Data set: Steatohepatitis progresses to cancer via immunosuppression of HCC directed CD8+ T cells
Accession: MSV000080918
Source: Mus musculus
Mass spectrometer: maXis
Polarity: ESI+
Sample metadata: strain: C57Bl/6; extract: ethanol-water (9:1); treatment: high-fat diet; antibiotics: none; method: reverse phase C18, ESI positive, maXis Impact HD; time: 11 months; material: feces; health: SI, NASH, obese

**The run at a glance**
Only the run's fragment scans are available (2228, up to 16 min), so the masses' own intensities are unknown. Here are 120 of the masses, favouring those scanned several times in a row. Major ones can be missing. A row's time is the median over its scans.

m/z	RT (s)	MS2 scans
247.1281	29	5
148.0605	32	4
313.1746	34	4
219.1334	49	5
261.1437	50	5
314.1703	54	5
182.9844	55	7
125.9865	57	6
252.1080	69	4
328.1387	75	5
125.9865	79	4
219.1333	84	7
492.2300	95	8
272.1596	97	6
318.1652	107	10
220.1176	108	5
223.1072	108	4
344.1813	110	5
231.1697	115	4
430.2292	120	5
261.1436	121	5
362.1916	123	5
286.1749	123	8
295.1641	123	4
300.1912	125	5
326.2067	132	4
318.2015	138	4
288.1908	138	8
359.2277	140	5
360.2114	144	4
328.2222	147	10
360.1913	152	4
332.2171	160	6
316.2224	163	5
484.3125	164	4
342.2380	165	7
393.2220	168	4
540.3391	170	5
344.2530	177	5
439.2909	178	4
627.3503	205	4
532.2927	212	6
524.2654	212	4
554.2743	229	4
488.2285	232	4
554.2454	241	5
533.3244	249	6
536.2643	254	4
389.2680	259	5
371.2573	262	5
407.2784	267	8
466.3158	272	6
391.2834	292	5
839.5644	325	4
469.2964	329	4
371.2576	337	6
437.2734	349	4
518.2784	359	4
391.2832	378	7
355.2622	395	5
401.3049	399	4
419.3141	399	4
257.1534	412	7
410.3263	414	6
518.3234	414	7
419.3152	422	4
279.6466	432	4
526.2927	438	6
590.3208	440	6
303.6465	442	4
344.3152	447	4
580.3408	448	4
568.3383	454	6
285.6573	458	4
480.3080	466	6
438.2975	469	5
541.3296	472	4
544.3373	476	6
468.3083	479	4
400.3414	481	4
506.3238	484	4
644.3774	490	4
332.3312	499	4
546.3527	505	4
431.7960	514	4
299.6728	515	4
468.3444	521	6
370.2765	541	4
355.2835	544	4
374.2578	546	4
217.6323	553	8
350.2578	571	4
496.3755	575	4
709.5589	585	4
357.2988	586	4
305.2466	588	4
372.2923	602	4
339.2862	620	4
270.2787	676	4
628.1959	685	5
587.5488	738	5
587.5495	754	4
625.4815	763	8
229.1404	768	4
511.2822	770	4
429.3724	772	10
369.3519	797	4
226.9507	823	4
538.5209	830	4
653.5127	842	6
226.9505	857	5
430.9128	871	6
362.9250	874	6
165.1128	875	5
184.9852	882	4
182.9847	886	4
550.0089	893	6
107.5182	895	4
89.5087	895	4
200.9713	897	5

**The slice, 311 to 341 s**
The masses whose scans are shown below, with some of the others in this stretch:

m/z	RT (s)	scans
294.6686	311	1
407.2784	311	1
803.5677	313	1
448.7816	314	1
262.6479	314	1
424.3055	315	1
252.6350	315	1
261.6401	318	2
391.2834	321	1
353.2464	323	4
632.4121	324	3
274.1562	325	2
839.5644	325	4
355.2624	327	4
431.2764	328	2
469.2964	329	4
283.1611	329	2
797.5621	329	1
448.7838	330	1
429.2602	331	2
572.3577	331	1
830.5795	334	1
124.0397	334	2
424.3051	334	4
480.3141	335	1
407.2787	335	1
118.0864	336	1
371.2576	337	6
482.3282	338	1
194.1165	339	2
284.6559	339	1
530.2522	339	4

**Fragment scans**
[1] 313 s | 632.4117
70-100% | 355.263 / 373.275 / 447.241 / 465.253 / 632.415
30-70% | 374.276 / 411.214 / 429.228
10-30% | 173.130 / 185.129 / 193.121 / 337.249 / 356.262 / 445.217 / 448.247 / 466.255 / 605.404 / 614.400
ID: Mass differences fit HCN to 605.404.

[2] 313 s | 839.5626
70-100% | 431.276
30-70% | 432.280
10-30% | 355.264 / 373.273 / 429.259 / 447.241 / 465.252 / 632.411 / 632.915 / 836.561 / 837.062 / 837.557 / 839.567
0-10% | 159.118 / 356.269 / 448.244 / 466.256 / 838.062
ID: Ion formula C48H80NaO10+; adduct and structure open.
Annotated peaks: 159.118: C12H15+; 355.264: C24H35O2+; 373.273: C22H38NaO3+; 429.259: C33H33+; 431.276: C33H35+; 839.567: C48H80NaO10+ precursor

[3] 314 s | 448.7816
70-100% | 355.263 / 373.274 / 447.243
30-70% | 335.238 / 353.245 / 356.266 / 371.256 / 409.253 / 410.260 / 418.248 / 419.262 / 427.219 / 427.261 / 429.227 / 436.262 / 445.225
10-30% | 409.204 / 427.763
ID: No annotation.

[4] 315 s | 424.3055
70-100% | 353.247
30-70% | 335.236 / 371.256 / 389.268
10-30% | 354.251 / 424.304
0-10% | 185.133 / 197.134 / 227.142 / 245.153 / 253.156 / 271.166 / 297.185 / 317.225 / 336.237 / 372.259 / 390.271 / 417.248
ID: [M+NH4]+ of C24H38O5; best candidate, uncertain: 7-Ketodeoxycholic acid, CC(CCC(=O)O)C1CCC2C3C(=O)CC4CC(O)CCC4(C)C3CC(O)C12C. Likely class: Steroids and steroid derivatives.
Annotated peaks: 185.133: C14H17+; 197.134: C15H17+; 335.236: C24H31O+; 353.247: C24H33O2+; 389.268: C24H37O4+ loss of H2O + NH3; 424.304: C24H42NO5+ precursor
Ranked candidates for C24H38O5 [M+NH4]+: 7-Ketodeoxycholic acid, CC(CCC(=O)O)C1CCC2C3C(=O)CC4CC(O)CCC4(C)C3CC(O)C12C: 0.65; something else: 0.35

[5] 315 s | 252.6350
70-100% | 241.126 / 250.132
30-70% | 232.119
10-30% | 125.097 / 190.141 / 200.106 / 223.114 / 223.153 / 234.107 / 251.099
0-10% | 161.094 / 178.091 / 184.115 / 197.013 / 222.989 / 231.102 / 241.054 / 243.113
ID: Unknown.

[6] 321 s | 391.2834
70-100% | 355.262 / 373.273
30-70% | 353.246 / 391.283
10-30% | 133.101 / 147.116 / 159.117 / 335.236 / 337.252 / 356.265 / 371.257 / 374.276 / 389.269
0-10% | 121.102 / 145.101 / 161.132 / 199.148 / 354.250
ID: Ion formula C24H39O4+; adduct and structure open.

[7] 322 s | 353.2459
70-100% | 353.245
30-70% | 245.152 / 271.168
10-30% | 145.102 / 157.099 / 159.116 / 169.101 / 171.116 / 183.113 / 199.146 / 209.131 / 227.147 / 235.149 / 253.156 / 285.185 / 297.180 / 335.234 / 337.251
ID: Mass differences fit C5H8 to 285.185. Small ions: 169.101 C13H13+, 145.102 C11H13+.

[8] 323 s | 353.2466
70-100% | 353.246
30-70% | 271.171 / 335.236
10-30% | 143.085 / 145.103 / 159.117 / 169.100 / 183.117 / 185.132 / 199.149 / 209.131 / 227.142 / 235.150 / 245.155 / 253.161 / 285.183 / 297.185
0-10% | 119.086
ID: Ion formula C24H33O2+; adduct and structure open. Likely class: Steroids and steroid derivatives.
Annotated peaks: 119.086: C9H11+; 143.085: C11H11+; 159.117: C12H15+ loss of C12H18O2; 183.117: C14H15+ loss of C10H18O2; 185.132: C14H17+ loss of C10H16O2; 199.149: C15H19+ loss of C9H14O2; 245.155: C16H21O2+ loss of C8H12; 271.171: C18H23O2+ loss of C6H10; 297.185: C20H25O2+ loss of C4H8; 335.236: C24H31O+ loss of H2O; 353.246: C24H33O2+ precursor

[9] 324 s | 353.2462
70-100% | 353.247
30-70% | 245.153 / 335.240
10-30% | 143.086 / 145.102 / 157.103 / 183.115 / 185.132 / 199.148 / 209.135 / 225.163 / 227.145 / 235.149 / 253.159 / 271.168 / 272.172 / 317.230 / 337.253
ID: Ion formula C24H33O2+; adduct and structure open. A better scan would help confirm this.

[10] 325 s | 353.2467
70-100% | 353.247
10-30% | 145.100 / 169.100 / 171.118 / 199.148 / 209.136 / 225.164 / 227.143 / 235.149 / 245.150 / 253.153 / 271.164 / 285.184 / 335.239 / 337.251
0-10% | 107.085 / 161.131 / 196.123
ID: Ion formula C24H33O2+; adduct and structure open. A better scan would help confirm this.

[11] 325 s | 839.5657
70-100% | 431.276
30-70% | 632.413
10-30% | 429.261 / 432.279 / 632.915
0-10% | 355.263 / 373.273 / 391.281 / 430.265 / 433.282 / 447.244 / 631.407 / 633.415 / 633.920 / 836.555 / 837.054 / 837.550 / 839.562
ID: Ion formula C48H80NaO10+; adduct and structure open. Likely class: Steroids and steroid derivatives.
Annotated peaks: 355.263: C24H35O2+; 429.261: C24H38NaO5+; 431.276: C24H40NaO5+; 839.562: C48H80NaO10+ precursor

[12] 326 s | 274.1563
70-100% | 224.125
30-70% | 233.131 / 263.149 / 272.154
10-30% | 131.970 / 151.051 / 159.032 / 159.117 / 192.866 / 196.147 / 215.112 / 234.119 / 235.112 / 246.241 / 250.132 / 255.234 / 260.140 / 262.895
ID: Small ions: 159.117 C12H15+.

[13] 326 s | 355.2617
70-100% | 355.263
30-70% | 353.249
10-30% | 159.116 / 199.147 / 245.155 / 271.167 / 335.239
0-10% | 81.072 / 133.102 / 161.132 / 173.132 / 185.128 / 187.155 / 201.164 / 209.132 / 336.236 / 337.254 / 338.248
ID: Tentative composition C24H35O2+.

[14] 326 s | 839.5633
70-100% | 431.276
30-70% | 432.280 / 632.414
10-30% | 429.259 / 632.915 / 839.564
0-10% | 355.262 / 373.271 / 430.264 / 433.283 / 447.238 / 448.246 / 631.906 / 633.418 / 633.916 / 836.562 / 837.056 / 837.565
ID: Ion formula C48H80NaO10+; adduct and structure open. Likely class: Steroids and steroid derivatives.
Annotated peaks: 429.259: C33H33+; 431.276: C24H40NaO5+; 839.564: C48H80NaO10+ precursor

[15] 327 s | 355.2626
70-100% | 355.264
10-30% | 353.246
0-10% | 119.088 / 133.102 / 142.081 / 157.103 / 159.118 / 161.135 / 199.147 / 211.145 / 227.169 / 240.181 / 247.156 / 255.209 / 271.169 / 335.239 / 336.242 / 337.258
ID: Ion formula C24H35O2+; adduct and structure open.

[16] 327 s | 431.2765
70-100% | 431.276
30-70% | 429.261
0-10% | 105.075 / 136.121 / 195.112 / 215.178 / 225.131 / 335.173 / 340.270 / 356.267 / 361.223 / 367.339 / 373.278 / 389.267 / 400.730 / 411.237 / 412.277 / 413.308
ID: Tentative composition C24H40NaO5+.

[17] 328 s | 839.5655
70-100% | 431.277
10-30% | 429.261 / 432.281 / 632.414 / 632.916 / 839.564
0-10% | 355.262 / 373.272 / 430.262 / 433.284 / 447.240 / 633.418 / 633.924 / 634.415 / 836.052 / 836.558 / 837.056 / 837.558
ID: Ion formula C48H80NaO10+; adduct and structure open. Likely class: Steroids and steroid derivatives.
Annotated peaks: 429.261: C24H38NaO5+; 431.277: C24H40NaO5+; 447.240: C25H35O7+; 839.564: C48H80NaO10+ precursor

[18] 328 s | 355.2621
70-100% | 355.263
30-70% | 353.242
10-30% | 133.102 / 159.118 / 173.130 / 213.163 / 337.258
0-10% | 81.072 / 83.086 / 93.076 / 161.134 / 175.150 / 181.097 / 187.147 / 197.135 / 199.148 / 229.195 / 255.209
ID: Ion formula C24H35O2+; adduct and structure open.

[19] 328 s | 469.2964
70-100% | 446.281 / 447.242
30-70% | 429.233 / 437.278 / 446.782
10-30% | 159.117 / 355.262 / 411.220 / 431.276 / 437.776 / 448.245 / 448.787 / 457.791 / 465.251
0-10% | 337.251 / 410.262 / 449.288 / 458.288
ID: Small ions: 159.117 C12H15+.

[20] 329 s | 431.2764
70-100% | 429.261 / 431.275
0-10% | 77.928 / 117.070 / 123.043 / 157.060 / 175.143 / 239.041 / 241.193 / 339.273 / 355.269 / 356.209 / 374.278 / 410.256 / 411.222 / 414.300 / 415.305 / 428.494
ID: Tentative composition C24H40NaO5+.

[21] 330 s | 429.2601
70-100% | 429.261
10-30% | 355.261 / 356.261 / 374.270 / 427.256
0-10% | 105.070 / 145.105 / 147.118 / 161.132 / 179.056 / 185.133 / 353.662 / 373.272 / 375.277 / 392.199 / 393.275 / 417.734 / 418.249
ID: Tentative composition C24H38NaO5+.

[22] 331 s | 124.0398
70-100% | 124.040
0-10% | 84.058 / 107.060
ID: Tentative composition C6H6NO2+.

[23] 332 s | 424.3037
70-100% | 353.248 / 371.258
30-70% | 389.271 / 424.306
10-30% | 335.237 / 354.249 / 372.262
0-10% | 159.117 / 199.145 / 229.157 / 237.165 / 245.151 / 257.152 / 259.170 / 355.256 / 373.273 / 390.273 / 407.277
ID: Ion formula C24H42NO5+; adduct and structure open. Likely class: Steroids and steroid derivatives. A better scan would help confirm this.
Annotated peaks: 159.117: C12H15+; 335.237: C24H31O+; 353.248: C24H33O2+; 371.258: C24H35O3+ loss of 2 H2O + NH3; 389.271: C24H37O4+ loss of H2O + NH3; 424.306: C24H42NO5+ precursor
Ranked candidates for C24H38O5 [M+NH4]+: 3-alpha-7-beta-12-keto, CC(CCC(=O)O)C1CCC2C3C(O)CC4CC(O)CCC4(C)C3CC(=O)C12C: 0.23; 7-Ketodeoxycholic acid, CC(CCC(=O)O)C1CCC2C3C(=O)CC4CC(O)CCC4(C)C3CC(O)C12C: 0.10; 3-Dehydrocholic acid, CC(CCC(=O)O)C1CCC2C3C(O)CC4CC(=O)CCC4(C)C3CC(O)C12C: 0.04; 3beta,7alpha,12alpha-Trihydroxychol-5-en-24-oic Acid, CC(CCC(=O)O)C1CCC2C3C(O)C=C4CC(O)CCC4(C)C3CC(O)C12C: 0.03; something else: 0.60

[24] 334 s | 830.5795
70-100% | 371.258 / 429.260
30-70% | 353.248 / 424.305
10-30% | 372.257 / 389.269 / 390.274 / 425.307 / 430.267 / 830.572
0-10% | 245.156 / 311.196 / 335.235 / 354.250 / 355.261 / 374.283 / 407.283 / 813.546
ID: Tentative composition C48H80NO10+. This ion alone may not settle the call.
Annotated peaks: 353.248: C24H33O2+; 371.258: C24H35O3+; 389.269: C24H37O4+; 424.305: C24H42NO5+; 830.572: C48H80NO10+ precursor

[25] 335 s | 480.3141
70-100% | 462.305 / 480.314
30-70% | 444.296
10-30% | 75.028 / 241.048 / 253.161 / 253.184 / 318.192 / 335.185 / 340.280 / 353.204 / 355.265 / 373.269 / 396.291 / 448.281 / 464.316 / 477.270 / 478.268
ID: Tentative composition C27H46NO4S+. A better scan would help confirm this.

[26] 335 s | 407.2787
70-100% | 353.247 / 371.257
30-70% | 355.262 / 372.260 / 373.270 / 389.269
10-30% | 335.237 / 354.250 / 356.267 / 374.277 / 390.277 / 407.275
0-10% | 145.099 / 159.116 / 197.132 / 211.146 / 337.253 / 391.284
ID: Ion formula C24H39O5+; adduct and structure open.

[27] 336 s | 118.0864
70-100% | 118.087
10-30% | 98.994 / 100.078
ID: Tentative composition C5H12NO2+. A better scan would help confirm this.

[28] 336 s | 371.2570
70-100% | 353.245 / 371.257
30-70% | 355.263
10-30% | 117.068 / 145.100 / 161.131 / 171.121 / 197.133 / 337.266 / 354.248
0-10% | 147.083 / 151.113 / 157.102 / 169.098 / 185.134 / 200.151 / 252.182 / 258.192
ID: Ion formula C24H35O3+; adduct and structure open.

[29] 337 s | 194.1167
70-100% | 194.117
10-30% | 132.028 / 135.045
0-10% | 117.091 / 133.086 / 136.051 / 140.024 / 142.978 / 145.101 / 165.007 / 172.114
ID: Tentative composition C11H16NO2+.

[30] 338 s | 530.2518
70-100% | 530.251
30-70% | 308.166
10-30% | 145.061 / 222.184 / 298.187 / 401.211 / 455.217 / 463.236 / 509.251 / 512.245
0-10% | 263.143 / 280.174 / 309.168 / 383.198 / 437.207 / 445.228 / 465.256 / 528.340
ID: Mass differences fit C5H7NO3 to 401.211. Small ions: 145.061 C5H9N2O3+.

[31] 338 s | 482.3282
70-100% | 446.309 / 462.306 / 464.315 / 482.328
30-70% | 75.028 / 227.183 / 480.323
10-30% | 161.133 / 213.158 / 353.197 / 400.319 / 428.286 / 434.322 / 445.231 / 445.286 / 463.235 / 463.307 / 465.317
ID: Mass differences fit 2 H2O to 446.309. Small ions: 161.133 C12H17+.

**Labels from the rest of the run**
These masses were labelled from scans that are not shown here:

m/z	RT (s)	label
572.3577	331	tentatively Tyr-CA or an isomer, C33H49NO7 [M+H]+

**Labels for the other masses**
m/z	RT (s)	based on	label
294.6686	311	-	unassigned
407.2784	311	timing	probably [M+H]+ of the molecule that gives 424.3055 (tentatively 7-Ketodeoxycholic acid)
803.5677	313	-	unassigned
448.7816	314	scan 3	unassigned
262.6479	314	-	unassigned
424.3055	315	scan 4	tentatively 7-Ketodeoxycholic acid, C24H38O5 [M+NH4]+
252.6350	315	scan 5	unassigned
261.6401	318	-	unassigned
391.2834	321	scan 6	probably C24H39O4+
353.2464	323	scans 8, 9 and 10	C24H33O2+
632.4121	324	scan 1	unassigned
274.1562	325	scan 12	unassigned
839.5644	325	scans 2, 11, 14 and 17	C48H80NaO10+
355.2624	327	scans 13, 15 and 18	tentatively C24H35O2+
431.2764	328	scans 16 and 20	tentatively C24H40NaO5+
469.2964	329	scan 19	unassigned
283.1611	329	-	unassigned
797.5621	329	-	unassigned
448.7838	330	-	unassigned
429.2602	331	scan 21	tentatively C24H38NaO5+
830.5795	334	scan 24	tentatively C48H80NO10+
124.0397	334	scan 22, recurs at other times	tentatively C6H6NO2+ (perhaps background, or a peak's tail)
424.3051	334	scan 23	probably C24H42NO5+
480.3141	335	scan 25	tentatively C27H46NO4S+
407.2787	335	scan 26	probably C24H39O5+
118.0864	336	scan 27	tentatively C5H12NO2+
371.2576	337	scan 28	probably C24H35O3+
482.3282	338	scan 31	unassigned
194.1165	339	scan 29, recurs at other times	tentatively C11H16NO2+ (perhaps background, or a peak's tail)
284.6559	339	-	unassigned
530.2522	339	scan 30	unassigned

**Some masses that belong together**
- At 315 s, 2 masses probably come from one molecule, tentatively 7-Ketodeoxycholic acid (C24H38O5): 424.3055 [M+NH4]+ and 407.2784 [M+H]+.